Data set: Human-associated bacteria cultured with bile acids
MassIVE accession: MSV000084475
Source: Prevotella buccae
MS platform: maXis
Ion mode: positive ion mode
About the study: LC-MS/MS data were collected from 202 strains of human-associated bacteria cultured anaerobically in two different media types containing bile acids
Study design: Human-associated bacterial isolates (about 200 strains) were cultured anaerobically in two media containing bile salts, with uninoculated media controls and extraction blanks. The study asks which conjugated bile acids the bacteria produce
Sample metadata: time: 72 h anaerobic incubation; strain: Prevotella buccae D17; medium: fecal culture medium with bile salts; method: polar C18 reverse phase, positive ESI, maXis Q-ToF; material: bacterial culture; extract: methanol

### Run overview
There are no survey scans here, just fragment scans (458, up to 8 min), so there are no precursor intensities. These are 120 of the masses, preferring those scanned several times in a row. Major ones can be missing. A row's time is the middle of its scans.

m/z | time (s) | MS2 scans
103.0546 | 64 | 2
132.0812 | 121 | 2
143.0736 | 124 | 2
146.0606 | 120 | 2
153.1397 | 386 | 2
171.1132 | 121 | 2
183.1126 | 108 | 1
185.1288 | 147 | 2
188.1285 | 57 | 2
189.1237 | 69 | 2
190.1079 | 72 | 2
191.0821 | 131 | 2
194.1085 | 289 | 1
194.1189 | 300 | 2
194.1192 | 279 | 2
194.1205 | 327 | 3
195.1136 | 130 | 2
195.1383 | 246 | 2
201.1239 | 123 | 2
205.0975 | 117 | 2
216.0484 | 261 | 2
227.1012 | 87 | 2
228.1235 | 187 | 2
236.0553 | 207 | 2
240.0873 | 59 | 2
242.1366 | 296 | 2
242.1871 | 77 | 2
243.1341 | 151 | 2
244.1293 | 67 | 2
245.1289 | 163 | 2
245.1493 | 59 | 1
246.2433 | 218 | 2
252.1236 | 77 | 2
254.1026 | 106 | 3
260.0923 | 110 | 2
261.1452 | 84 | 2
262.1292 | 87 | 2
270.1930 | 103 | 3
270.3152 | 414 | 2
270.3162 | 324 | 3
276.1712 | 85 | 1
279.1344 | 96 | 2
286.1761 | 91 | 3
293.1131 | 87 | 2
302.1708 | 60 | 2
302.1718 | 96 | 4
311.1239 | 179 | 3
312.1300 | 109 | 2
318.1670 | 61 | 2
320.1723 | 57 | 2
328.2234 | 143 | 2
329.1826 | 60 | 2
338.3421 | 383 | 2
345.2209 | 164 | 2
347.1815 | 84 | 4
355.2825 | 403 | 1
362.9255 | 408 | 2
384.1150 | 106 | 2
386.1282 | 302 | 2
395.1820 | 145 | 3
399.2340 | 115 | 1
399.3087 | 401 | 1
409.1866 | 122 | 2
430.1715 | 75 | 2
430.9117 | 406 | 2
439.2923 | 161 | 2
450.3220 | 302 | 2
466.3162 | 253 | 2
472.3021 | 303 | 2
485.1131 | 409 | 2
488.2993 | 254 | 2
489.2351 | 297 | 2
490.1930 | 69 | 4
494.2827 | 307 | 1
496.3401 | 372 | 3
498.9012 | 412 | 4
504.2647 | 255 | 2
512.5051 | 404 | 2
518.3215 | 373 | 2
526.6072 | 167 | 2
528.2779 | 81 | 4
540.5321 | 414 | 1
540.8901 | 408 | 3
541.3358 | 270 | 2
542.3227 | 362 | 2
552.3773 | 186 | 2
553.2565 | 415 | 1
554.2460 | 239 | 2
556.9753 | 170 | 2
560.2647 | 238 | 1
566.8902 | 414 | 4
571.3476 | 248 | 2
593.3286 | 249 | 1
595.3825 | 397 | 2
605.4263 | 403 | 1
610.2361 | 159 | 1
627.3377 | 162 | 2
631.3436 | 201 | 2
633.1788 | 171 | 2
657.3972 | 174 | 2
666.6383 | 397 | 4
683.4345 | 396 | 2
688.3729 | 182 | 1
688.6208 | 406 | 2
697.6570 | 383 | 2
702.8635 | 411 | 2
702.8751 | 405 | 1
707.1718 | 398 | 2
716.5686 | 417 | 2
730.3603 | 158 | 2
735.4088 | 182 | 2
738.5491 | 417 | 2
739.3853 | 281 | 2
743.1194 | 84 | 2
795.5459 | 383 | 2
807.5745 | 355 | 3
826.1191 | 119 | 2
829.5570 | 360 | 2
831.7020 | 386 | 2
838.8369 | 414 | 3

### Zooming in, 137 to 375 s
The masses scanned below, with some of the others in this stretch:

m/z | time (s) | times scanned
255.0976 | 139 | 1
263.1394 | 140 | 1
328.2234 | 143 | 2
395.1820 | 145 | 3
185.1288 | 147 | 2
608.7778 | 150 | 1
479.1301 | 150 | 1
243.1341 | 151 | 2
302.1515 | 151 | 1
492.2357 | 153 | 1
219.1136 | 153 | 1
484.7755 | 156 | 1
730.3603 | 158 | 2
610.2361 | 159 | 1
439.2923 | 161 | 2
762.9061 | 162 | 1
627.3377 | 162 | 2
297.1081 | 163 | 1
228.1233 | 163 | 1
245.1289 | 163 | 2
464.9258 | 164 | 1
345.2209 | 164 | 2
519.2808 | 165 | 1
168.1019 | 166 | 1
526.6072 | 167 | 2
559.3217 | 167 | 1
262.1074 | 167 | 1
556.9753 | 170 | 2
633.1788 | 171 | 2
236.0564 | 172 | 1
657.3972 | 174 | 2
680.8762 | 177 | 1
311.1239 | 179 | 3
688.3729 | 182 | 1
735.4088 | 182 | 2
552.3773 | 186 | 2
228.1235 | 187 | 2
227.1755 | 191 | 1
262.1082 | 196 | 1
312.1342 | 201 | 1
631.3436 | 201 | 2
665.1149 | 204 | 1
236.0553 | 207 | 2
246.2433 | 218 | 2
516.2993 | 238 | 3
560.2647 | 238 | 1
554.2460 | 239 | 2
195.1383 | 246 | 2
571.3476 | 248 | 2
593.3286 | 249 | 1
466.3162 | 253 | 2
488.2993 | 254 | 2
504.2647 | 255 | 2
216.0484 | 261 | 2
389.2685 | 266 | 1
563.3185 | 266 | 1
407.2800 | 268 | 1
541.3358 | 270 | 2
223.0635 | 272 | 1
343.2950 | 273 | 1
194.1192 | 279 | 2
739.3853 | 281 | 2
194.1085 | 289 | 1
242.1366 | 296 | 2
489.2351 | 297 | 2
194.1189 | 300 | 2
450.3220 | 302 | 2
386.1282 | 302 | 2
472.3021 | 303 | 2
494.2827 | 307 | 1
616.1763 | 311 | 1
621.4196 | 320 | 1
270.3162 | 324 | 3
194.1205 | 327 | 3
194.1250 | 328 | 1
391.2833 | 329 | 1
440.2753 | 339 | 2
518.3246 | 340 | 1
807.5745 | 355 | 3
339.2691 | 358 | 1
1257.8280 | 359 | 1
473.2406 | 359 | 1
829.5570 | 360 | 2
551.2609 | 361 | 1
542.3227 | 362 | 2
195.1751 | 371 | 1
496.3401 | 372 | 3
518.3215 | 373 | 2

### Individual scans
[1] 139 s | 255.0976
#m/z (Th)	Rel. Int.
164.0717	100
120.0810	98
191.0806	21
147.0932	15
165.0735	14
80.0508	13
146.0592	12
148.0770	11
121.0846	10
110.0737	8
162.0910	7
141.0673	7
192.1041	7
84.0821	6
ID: Neutral losses: CH2O2 + H2O to 191.0806. Fragments with one fitting formula: 120.0810 C8H10N+.

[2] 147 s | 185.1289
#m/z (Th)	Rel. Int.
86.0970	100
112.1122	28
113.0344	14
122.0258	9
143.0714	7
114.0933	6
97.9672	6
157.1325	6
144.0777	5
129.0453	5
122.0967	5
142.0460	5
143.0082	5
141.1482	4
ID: Likely formula C9H16N2O2 ([M+H]+, ion C9H17N2O2+). (p = 0.78). Class: Carboxylic acids and derivatives.
Possible structures for C9H16N2O2 [M+H]+ (probability):
19% 3-methyl-6-(2-methylpropyl)piperazine-2,5-dione, CC(C)CC1NC(=O)C(C)NC1=O
11% 3-[(2S)-Butan-2-yl]-6-methylpiperazine-2,5-dione, CCC(C)C1NC(=O)C(C)NC1=O
70% not listed
Peaks:
86.0970 = C5H12N+ (loss of C4H5NO2)
112.1122 = C7H14N+ (loss of C2H3NO2)
113.0344 = C4H5N2O2+ (loss of C5H12)
122.0967 = C8H12N+ (loss of CH5NO2)

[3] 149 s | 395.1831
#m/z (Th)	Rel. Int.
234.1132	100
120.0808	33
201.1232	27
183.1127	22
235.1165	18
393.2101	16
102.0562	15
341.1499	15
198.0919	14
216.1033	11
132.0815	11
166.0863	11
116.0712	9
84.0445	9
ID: Likely formula C19H26N2O7 ([M+H]+, ion C19H27N2O7+). (p = 0.95).
Peaks:
84.0445 = C4H6NO+
116.0712 = C5H10NO2+
120.0808 = C8H10N+
132.0815 = C9H10N+
166.0863 = C9H12NO2+
183.1127 = C9H15N2O2+
198.0919 = C13H12NO+
201.1232 = C9H17N2O3+
234.1132 = C13H16NO3+
341.1499 = C19H21N2O4+ (loss of 3 H2O)

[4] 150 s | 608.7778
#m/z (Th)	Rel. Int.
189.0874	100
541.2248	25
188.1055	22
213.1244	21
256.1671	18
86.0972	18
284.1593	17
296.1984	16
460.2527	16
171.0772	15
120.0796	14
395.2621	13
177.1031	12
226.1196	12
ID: Fragments with one fitting formula: 86.0972 C5H12N+.

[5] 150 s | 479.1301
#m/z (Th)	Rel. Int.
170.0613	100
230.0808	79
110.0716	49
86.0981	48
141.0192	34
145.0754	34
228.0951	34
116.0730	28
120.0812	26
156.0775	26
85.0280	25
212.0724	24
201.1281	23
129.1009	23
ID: Fragments with one fitting formula: 145.0754 C9H9N2+, 120.0812 C8H10N+, 85.0280 C4H5O2+.

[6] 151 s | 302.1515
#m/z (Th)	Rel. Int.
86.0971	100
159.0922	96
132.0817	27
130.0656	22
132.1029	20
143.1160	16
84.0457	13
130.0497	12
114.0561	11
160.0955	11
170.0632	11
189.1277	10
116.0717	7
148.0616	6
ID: [M+H]+ of C16H19N3O3; probably trp-pro, NC(Cc1c[nH]c2ccccc12)C(=O)N1CCCC1C(=O)O or a near isomer. (p = 0.74). Class: Carboxylic acids and derivatives.
Peaks:
86.0971 = C5H12N+
130.0497 = C5H8NO3+
130.0656 = C9H8N+
132.0817 = C9H10N+
132.1029 = C6H14NO2+
159.0922 = C10H11N2+
189.1277 = C13H17O+

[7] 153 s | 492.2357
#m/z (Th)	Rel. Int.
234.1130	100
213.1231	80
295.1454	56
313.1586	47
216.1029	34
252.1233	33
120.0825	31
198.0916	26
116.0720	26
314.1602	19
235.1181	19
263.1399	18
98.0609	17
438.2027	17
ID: Neutral losses: 3 H2O to 438.2027. Fragments with one fitting formula: 98.0609 C5H8NO+.

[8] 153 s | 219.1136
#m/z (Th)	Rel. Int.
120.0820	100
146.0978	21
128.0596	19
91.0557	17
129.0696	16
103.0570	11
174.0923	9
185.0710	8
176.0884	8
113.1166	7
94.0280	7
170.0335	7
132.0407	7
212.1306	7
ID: Tentative composition C12H15N2O2+.

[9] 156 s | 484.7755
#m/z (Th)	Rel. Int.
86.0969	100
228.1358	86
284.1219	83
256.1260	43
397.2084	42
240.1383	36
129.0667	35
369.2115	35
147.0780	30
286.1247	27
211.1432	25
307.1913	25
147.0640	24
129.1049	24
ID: Fragments with one fitting formula: 86.0969 C5H12N+.

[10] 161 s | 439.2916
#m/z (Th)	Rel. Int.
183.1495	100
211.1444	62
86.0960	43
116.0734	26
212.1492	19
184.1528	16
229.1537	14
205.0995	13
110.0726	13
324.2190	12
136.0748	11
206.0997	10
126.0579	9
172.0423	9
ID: Tentative composition C22H39N4O5+. (p = 0.81).
Peaks:
86.0960 = C5H12N+
136.0748 = C8H10NO+
183.1495 = C10H19N2O+
211.1444 = C11H19N2O2+
229.1537 = C11H21N2O3+
324.2190 = C21H28N2O+•

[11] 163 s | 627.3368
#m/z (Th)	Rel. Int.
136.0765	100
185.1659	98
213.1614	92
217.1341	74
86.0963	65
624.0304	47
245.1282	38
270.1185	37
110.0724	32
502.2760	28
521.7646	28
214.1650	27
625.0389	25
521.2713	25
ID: Fragments with one fitting formula: 136.0765 C8H10NO+, 86.0963 C5H12N+.

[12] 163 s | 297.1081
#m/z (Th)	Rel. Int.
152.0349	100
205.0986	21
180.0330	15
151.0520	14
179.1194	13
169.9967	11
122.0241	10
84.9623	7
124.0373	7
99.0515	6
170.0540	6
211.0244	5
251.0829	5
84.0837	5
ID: Tentative composition C13H17N2O6+. (p = 0.67).
Possible structures for C13H16N2O6 [M+H]+ (probability):
15% CC(C)(C)OC(=O)NC(C(=O)O)c1ccc([N+](=O)[O-])cc1
85% not listed
Peaks:
122.0241 = C6H4NO2+
152.0349 = C7H6NO3+
211.0244 = C9H7O6+ (loss of C4H10N2)

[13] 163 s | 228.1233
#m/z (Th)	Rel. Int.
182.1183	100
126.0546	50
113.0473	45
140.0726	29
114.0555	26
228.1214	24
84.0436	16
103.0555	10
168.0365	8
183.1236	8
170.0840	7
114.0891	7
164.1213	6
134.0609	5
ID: Likely formula C11H17NO4 ([M+H]+, ion C11H18NO4+). (p = 0.78). Class: Carboxylic acids and derivatives.
Peaks:
84.0436 = C4H6NO+
114.0555 = C5H8NO2+
126.0546 = C6H8NO2+
134.0609 = C8H8NO+
182.1183 = C10H16NO2+ (loss of CH2O2)
228.1214 = precursor

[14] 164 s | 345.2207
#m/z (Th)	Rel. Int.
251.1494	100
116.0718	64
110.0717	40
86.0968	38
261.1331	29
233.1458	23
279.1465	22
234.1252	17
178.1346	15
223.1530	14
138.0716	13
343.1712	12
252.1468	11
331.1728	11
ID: Fragments with one fitting formula: 86.0968 C5H12N+.

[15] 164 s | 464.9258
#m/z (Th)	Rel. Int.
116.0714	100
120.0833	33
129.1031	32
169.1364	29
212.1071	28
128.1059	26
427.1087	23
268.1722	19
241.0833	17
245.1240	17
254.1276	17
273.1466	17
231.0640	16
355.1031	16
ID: Fragments with one fitting formula: 129.1031 C6H13N2O+, 116.0714 C5H10NO2+.

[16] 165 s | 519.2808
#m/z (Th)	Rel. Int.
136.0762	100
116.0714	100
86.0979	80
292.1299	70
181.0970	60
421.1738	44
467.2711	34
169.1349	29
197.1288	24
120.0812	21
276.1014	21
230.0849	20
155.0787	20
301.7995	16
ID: Fragments with one fitting formula: 136.0762 C8H10NO+, 120.0812 C8H10N+, 116.0714 C5H10NO2+.

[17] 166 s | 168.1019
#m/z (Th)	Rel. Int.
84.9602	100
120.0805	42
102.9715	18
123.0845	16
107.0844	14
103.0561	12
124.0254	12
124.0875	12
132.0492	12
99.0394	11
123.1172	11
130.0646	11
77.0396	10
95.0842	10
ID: Likely formula C9H13NO2 ([M+H]+, ion C9H14NO2+). Some main peaks are unassigned, so the spectrum may be mixed.

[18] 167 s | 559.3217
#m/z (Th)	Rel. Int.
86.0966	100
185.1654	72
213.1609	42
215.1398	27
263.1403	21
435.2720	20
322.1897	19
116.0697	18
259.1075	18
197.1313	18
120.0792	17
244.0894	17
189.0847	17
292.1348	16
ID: Fragments with one fitting formula: 116.0697 C5H10NO2+, 86.0966 C5H12N+.

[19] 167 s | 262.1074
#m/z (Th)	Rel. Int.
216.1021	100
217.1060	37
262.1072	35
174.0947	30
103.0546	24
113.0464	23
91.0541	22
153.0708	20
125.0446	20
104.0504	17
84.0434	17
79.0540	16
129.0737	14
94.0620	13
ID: Likely formula C14H15NO4 ([M+H]+, ion C14H16NO4+). (p = 0.77).
Peaks:
79.0540 = C6H7+
84.0434 = C4H6NO+
91.0541 = C7H7+
103.0546 = C8H7+
104.0504 = C7H6N+
153.0708 = C12H9+
216.1021 = C13H14NO2+ (loss of CH2O2)
262.1072 = precursor

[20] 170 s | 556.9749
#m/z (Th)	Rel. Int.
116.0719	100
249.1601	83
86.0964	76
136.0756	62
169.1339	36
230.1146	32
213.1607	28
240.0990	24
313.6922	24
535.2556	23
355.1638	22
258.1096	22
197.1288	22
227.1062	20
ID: Fragments with one fitting formula: 169.1339 C9H17N2O+, 86.0964 C5H12N+.

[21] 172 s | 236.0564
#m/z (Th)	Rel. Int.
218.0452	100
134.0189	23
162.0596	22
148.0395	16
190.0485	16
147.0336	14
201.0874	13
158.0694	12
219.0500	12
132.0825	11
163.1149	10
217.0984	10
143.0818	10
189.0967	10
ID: Tentative composition C11H10NO5+. Some main peaks are unassigned, so the spectrum may be mixed.

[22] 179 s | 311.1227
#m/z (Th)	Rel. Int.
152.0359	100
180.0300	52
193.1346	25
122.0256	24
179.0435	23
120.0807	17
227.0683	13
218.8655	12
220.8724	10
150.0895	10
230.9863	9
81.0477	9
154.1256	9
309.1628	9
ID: Likely formula C14H18N2O6 ([M+H]+, ion C14H19N2O6+). This scan alone may not settle the call. (p = 0.73).
Peaks:
120.0807 = C8H10N+
180.0300 = C8H6NO4+
193.1346 = C11H17N2O+

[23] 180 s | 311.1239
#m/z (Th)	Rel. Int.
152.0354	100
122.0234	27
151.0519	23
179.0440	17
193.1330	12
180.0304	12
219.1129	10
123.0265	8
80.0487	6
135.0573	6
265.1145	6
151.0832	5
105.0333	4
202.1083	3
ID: Likely formula C14H18N2O6 ([M+H]+, ion C14H19N2O6+).

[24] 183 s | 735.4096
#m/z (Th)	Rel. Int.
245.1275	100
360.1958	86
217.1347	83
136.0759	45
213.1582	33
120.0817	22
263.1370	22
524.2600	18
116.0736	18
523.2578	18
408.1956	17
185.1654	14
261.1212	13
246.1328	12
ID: Likely formula C39H54N6O8 ([M+H]+, ion C39H55N6O8+). (p = 0.95).
Possible structures for C39H54N6O8 [M+H]+ (probability):
51% CC(C)CC(N)C(=O)NC(C(=O)NC(Cc1ccc(O)cc1)C(=O)N1CCCC1C(=O)NC(Cc1ccccc1)C(=O)N1CCCC1C(=O)O)C(C)C
49% not listed
Peaks:
120.0817 = C8H10N+
136.0759 = C8H10NO+
185.1654 = C10H21N2O+
217.1347 = C13H17N2O+
245.1275 = C14H17N2O2+
360.1958 = C24H26NO2+
408.1956 = C28H26NO2+
523.2578 = C28H35N4O6+

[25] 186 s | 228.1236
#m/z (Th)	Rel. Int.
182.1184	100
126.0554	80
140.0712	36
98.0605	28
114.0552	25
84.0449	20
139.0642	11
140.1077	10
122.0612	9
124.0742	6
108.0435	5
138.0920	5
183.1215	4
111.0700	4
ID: Likely formula C11H17NO4 ([M+H]+, ion C11H18NO4+). (p = 0.97). Class: Carboxylic acids and derivatives.
Peaks:
84.0449 = C4H6NO+
98.0605 = C5H8NO+
108.0435 = C6H6NO+
114.0552 = C5H8NO2+
126.0554 = C6H8NO2+
138.0920 = C8H12NO+ (loss of C3H6O3)
140.0712 = C7H10NO2+ (loss of C4H8O2)
140.1077 = C8H14NO+ (loss of C3H4O3)
182.1184 = C10H16NO2+ (loss of CH2O2)

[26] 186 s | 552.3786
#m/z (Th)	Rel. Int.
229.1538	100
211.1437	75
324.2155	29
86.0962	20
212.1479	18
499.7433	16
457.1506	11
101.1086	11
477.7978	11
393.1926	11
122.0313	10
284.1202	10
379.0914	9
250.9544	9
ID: Tentative composition C28H50N5O6+. This scan alone may not settle the call. (p = 0.73).
Possible structures for C28H49N5O6 [M+H]+ (probability):
12% CCC(C)C(N)C(=O)N1CCCC1C(=O)NC(C(=O)N1CCCC1C(=O)NC(C(=O)O)C(C)CC)C(C)CC (in silico)
88% not listed
Peaks:
86.0962 = C5H12N+
211.1437 = C11H19N2O2+
229.1538 = C11H21N2O3+

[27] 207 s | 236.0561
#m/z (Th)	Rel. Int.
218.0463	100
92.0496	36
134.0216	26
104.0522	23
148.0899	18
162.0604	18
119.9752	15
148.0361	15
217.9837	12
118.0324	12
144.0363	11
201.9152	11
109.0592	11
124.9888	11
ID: Neutral losses: H2O to 218.0463. Fragments with one fitting formula: 92.0496 C6H6N+. Ranked ion formulas (unconfirmed): C6H15NNaO5S+ 0.26.

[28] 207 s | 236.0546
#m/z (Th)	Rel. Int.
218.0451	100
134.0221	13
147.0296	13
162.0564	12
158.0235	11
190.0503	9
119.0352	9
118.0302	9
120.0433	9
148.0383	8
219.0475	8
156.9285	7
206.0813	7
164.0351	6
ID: Tentative composition C11H10NO5+. (p = 0.55).
Peaks:
147.0296 = C5H7O5+ (loss of C6H3N)
148.0383 = C8H6NO2+ (loss of C3H4O3)
164.0351 = C8H6NO3+ (loss of C3H4O2)
190.0503 = C10H8NO3+ (loss of CH2O2)
218.0451 = C11H8NO4+ (loss of H2O)

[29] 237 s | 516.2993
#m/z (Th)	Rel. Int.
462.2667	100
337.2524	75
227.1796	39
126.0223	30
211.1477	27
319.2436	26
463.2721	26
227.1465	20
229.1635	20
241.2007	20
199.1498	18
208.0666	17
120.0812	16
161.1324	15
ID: [M+H]+ of C26H45NO7S. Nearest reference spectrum Taurocholic acid, CC(CCC(=O)NCCS(=O)(=O)O)C1CCC2C3C(O)CC4CC(O)CCC4(C)C3CC(O)C12C; the fit is partial, so an isomer is as likely. Compound class: Steroids and steroid derivatives.
Peaks:
126.0223 = C2H8NO3S+
161.1324 = C12H17+
211.1477 = C16H19+
227.1465 = C13H23OS+
227.1796 = C17H23+
337.2524 = C24H33O+
462.2667 = C26H40NO4S+ (loss of 3 H2O)

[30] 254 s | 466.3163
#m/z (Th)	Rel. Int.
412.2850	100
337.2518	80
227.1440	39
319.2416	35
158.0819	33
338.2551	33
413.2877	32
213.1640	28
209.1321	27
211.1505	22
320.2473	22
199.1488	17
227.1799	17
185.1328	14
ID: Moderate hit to glycocholic acid, CC(CCC(O)=NCC(=O)O)C1CCC2C3C(O)CC4CC(O)CCC4(C)C3CC(O)C12C; C26H43NO6 as [M+H]+. The formula is firmer than the structure.
Peaks:
158.0819 = C7H12NO3+
185.1328 = C14H17+
199.1488 = C15H19+
209.1321 = C16H17+
213.1640 = C16H21+
227.1440 = C16H19O+
227.1799 = C17H23+
319.2416 = C24H31+
337.2518 = C24H33O+
412.2850 = C26H38NO3+ (loss of 3 H2O)

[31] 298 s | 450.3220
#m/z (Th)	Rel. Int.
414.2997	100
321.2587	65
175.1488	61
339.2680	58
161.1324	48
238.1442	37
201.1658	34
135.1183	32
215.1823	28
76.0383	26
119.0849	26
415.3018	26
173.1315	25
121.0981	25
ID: Formula C26H43NO5, ion [M+H]+. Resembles Glycoursodeoxycholic acid (CC(CCC(=O)NCC(=O)O)C1CCC2C3C(O)CC4CC(O)CCC4(C)C3CCC12C) but not peak for peak; possibly an isomer. Alternative with the same formula: glycodeoxycholic acid (CC(CCC(=O)NCC(=O)O)C1CCC2C3CCC4CC(O)CCC4(C)C3CC(O)C12C).
Peaks:
119.0849 = C9H11+
161.1324 = C12H17+
175.1488 = C13H19+
238.1442 = C13H20NO3+
321.2587 = C24H33+
339.2680 = C24H35O+
414.2997 = C26H40NO3+ (loss of 2 H2O)

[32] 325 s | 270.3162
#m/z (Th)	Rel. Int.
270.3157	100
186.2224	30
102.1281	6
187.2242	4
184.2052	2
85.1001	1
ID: Composition C18H40N+; not identified further. (p = 1.00). Class: Organonitrogen compounds.
Peaks:
102.1281 = C6H16N+
184.2052 = C12H26N+ (loss of C6H14)
186.2224 = C12H28N+ (loss of C6H12)
270.3157 = precursor

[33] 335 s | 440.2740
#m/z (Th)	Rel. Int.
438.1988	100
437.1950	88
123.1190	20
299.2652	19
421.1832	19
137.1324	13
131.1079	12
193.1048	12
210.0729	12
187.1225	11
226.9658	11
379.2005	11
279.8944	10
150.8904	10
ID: Fragments with one fitting formula: 137.1324 C10H17+.

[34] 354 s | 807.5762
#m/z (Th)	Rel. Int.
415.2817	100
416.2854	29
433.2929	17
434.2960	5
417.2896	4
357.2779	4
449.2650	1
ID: Composition C48H80NaO8+; not identified further. (p = 1.00) Class: Steroids and steroid derivatives.

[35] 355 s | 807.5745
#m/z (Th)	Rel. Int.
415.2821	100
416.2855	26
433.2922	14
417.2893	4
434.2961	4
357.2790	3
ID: Composition C48H80NaO8+; not identified further. (p = 0.97) Class: Steroids and steroid derivatives.

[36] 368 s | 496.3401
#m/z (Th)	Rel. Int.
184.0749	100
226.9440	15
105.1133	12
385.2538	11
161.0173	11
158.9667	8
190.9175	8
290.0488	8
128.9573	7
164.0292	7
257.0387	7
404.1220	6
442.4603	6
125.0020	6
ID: Composition C24H51NO7P+; not identified further. (p = 1.00). Class: Glycerophospholipids.
Peaks:
184.0749 = C12H10NO+

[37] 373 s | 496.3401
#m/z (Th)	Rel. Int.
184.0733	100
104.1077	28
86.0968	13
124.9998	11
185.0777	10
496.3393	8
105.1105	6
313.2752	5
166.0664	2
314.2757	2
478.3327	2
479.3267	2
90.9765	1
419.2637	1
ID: Lipid: LPC 16:0 (C24H50NO7P, [M+H]+).
Peaks:
86.0968 = C5H12N+
104.1077 = C5H14NO+
124.9998 = C2H6O4P+
184.0733 = C5H15NO4P+
313.2752 = C19H37O3+
496.3393 = precursor

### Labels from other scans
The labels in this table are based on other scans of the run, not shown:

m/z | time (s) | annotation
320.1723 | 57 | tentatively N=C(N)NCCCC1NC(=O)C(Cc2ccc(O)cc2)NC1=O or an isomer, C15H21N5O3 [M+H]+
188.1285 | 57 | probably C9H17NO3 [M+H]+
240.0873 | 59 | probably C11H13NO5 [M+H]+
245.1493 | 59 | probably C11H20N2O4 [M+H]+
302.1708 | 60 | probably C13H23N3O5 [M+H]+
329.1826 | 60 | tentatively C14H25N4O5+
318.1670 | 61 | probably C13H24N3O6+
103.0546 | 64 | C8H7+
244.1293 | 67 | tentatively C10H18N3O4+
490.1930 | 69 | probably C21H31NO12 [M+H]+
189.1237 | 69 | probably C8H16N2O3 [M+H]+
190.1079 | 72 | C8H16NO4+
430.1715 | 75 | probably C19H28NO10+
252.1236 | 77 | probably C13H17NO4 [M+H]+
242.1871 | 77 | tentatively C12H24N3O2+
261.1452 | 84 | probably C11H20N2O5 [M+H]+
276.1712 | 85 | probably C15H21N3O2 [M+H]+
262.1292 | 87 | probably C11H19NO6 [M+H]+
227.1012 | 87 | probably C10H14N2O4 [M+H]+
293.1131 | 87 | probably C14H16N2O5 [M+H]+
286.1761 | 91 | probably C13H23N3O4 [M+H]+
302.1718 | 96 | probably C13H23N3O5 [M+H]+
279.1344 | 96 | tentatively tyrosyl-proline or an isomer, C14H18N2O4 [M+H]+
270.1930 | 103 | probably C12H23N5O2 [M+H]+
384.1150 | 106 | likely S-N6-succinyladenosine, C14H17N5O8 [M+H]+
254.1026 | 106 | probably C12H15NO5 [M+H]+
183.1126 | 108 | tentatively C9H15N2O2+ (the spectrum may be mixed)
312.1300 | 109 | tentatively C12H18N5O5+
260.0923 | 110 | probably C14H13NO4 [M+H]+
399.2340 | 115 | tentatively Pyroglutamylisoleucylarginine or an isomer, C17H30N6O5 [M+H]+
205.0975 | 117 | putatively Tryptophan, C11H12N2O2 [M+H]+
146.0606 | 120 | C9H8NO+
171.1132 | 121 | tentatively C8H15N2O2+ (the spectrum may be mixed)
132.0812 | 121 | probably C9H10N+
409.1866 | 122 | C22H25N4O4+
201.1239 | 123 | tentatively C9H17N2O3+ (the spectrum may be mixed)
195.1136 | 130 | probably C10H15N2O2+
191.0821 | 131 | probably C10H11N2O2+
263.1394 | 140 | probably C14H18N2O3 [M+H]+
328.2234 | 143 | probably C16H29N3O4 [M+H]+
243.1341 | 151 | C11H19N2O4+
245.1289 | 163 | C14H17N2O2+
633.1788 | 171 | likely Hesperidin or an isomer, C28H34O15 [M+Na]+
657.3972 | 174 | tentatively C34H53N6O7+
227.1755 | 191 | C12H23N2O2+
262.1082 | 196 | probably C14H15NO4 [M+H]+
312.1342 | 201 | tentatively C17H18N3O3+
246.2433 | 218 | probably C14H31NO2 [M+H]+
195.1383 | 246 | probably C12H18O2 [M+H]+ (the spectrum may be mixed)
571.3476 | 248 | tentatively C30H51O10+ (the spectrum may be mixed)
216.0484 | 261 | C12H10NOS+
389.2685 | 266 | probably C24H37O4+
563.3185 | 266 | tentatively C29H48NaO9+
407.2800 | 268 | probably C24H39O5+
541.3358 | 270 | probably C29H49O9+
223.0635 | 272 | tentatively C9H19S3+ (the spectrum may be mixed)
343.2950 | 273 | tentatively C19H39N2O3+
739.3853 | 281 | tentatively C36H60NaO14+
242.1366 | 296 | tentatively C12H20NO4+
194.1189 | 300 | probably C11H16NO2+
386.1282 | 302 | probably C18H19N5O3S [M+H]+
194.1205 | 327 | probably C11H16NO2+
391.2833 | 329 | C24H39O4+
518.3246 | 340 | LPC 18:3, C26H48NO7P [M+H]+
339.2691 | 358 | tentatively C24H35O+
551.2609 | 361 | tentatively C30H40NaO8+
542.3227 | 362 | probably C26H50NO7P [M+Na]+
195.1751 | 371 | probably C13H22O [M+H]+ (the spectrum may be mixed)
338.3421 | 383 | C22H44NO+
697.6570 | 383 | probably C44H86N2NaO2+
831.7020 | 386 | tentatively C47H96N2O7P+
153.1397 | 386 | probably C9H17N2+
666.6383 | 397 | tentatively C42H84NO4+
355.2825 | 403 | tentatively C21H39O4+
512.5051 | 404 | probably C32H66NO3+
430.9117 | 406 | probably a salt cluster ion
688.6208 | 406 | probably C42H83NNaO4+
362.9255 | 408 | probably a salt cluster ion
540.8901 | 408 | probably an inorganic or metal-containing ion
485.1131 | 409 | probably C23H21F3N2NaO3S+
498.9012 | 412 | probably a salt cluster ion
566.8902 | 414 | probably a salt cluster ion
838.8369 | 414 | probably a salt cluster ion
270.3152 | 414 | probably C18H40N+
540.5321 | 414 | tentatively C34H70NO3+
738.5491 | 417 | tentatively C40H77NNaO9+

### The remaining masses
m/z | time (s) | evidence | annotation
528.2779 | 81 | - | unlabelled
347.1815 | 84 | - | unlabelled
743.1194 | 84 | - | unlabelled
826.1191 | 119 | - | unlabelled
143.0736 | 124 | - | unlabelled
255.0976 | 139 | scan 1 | unlabelled
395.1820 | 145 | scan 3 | probably C19H26N2O7 [M+H]+
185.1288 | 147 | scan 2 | probably C9H16N2O2 [M+H]+
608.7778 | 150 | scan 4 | unlabelled
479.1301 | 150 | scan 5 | unlabelled
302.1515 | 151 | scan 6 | likely trp-pro or an isomer, C16H19N3O3 [M+H]+
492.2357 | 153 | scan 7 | unlabelled
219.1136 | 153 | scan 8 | tentatively C12H15N2O2+
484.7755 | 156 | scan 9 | unlabelled
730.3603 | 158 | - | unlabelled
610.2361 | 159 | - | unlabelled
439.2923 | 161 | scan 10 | tentatively C22H39N4O5+
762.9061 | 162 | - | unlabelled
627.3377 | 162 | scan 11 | unlabelled
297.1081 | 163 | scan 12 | tentatively C13H17N2O6+
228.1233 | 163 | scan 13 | probably C11H17NO4 [M+H]+
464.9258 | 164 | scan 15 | unlabelled
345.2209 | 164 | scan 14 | unlabelled
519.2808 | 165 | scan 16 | unlabelled
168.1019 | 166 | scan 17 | probably C9H13NO2 [M+H]+ (the spectrum may be mixed)
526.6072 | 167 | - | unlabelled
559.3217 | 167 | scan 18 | unlabelled
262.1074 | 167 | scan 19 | probably C14H15NO4 [M+H]+
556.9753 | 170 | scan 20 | unlabelled
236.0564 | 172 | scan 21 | tentatively C11H10NO5+ (the spectrum may be mixed)
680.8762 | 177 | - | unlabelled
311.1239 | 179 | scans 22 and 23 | probably C14H18N2O6 [M+H]+
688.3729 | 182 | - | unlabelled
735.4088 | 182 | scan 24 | probably C39H54N6O8 [M+H]+
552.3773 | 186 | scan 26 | tentatively C28H50N5O6+
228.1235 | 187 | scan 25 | probably C11H17NO4 [M+H]+
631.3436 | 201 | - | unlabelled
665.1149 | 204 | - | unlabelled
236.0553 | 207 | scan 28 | tentatively C11H10NO5+
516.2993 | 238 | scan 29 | tentatively Taurocholic acid or an isomer, C26H45NO7S [M+H]+
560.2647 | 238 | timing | probably [M+2Na-H]+ of the molecule that gives 516.2993 (tentatively Taurocholic acid or an isomer)
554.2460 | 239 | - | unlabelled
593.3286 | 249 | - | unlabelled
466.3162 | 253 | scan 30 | tentatively glycocholic acid or an isomer, C26H43NO6 [M+H]+
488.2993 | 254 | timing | probably [M+Na]+ of the molecule that gives 466.3162 (tentatively glycocholic acid or an isomer)
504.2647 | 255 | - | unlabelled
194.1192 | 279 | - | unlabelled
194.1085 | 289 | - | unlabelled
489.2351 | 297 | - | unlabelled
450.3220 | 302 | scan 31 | tentatively Glycoursodeoxycholic acid or an isomer, C26H43NO5 [M+H]+
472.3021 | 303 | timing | probably [M+Na]+ of the molecule that gives 450.3220 (tentatively Glycoursodeoxycholic acid or an isomer)
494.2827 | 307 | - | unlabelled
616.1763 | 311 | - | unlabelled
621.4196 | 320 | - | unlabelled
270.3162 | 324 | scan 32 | C18H40N+
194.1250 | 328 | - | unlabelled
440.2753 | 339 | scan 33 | unlabelled
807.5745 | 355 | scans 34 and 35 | C48H80NaO8+
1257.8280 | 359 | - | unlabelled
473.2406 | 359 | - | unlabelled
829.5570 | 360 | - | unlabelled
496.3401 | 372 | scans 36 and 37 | LPC 16:0, C24H50NO7P [M+H]+
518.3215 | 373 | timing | probably [M+Na]+ of the molecule that gives 496.3401 (LPC 16:0)
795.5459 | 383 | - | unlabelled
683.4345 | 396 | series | likely an ethoxylated polymer, in a series with steps of C2H4O
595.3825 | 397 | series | likely an ethoxylated polymer, in a series with steps of C2H4O
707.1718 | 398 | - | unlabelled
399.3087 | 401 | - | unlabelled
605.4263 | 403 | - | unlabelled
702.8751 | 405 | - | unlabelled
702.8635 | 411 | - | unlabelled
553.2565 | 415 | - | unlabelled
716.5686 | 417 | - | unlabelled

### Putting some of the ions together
- At 238 s, 2 masses probably come from one molecule, tentatively Taurocholic acid or an isomer (C26H45NO7S): 516.2993 [M+H]+ and 560.2647 [M+2Na-H]+.
- At 253 s, 2 masses probably come from one molecule, tentatively glycocholic acid or an isomer (C26H43NO6): 466.3162 [M+H]+ and 488.2993 [M+Na]+.
- At 302 s, 2 masses probably come from one molecule, tentatively Glycoursodeoxycholic acid or an isomer (C26H43NO5): 450.3220 [M+H]+ and 472.3021 [M+Na]+.
- At 372 s, 2 masses probably come from one molecule, LPC 16:0 (C24H50NO7P): 496.3401 [M+H]+ and 518.3215 [M+Na]+.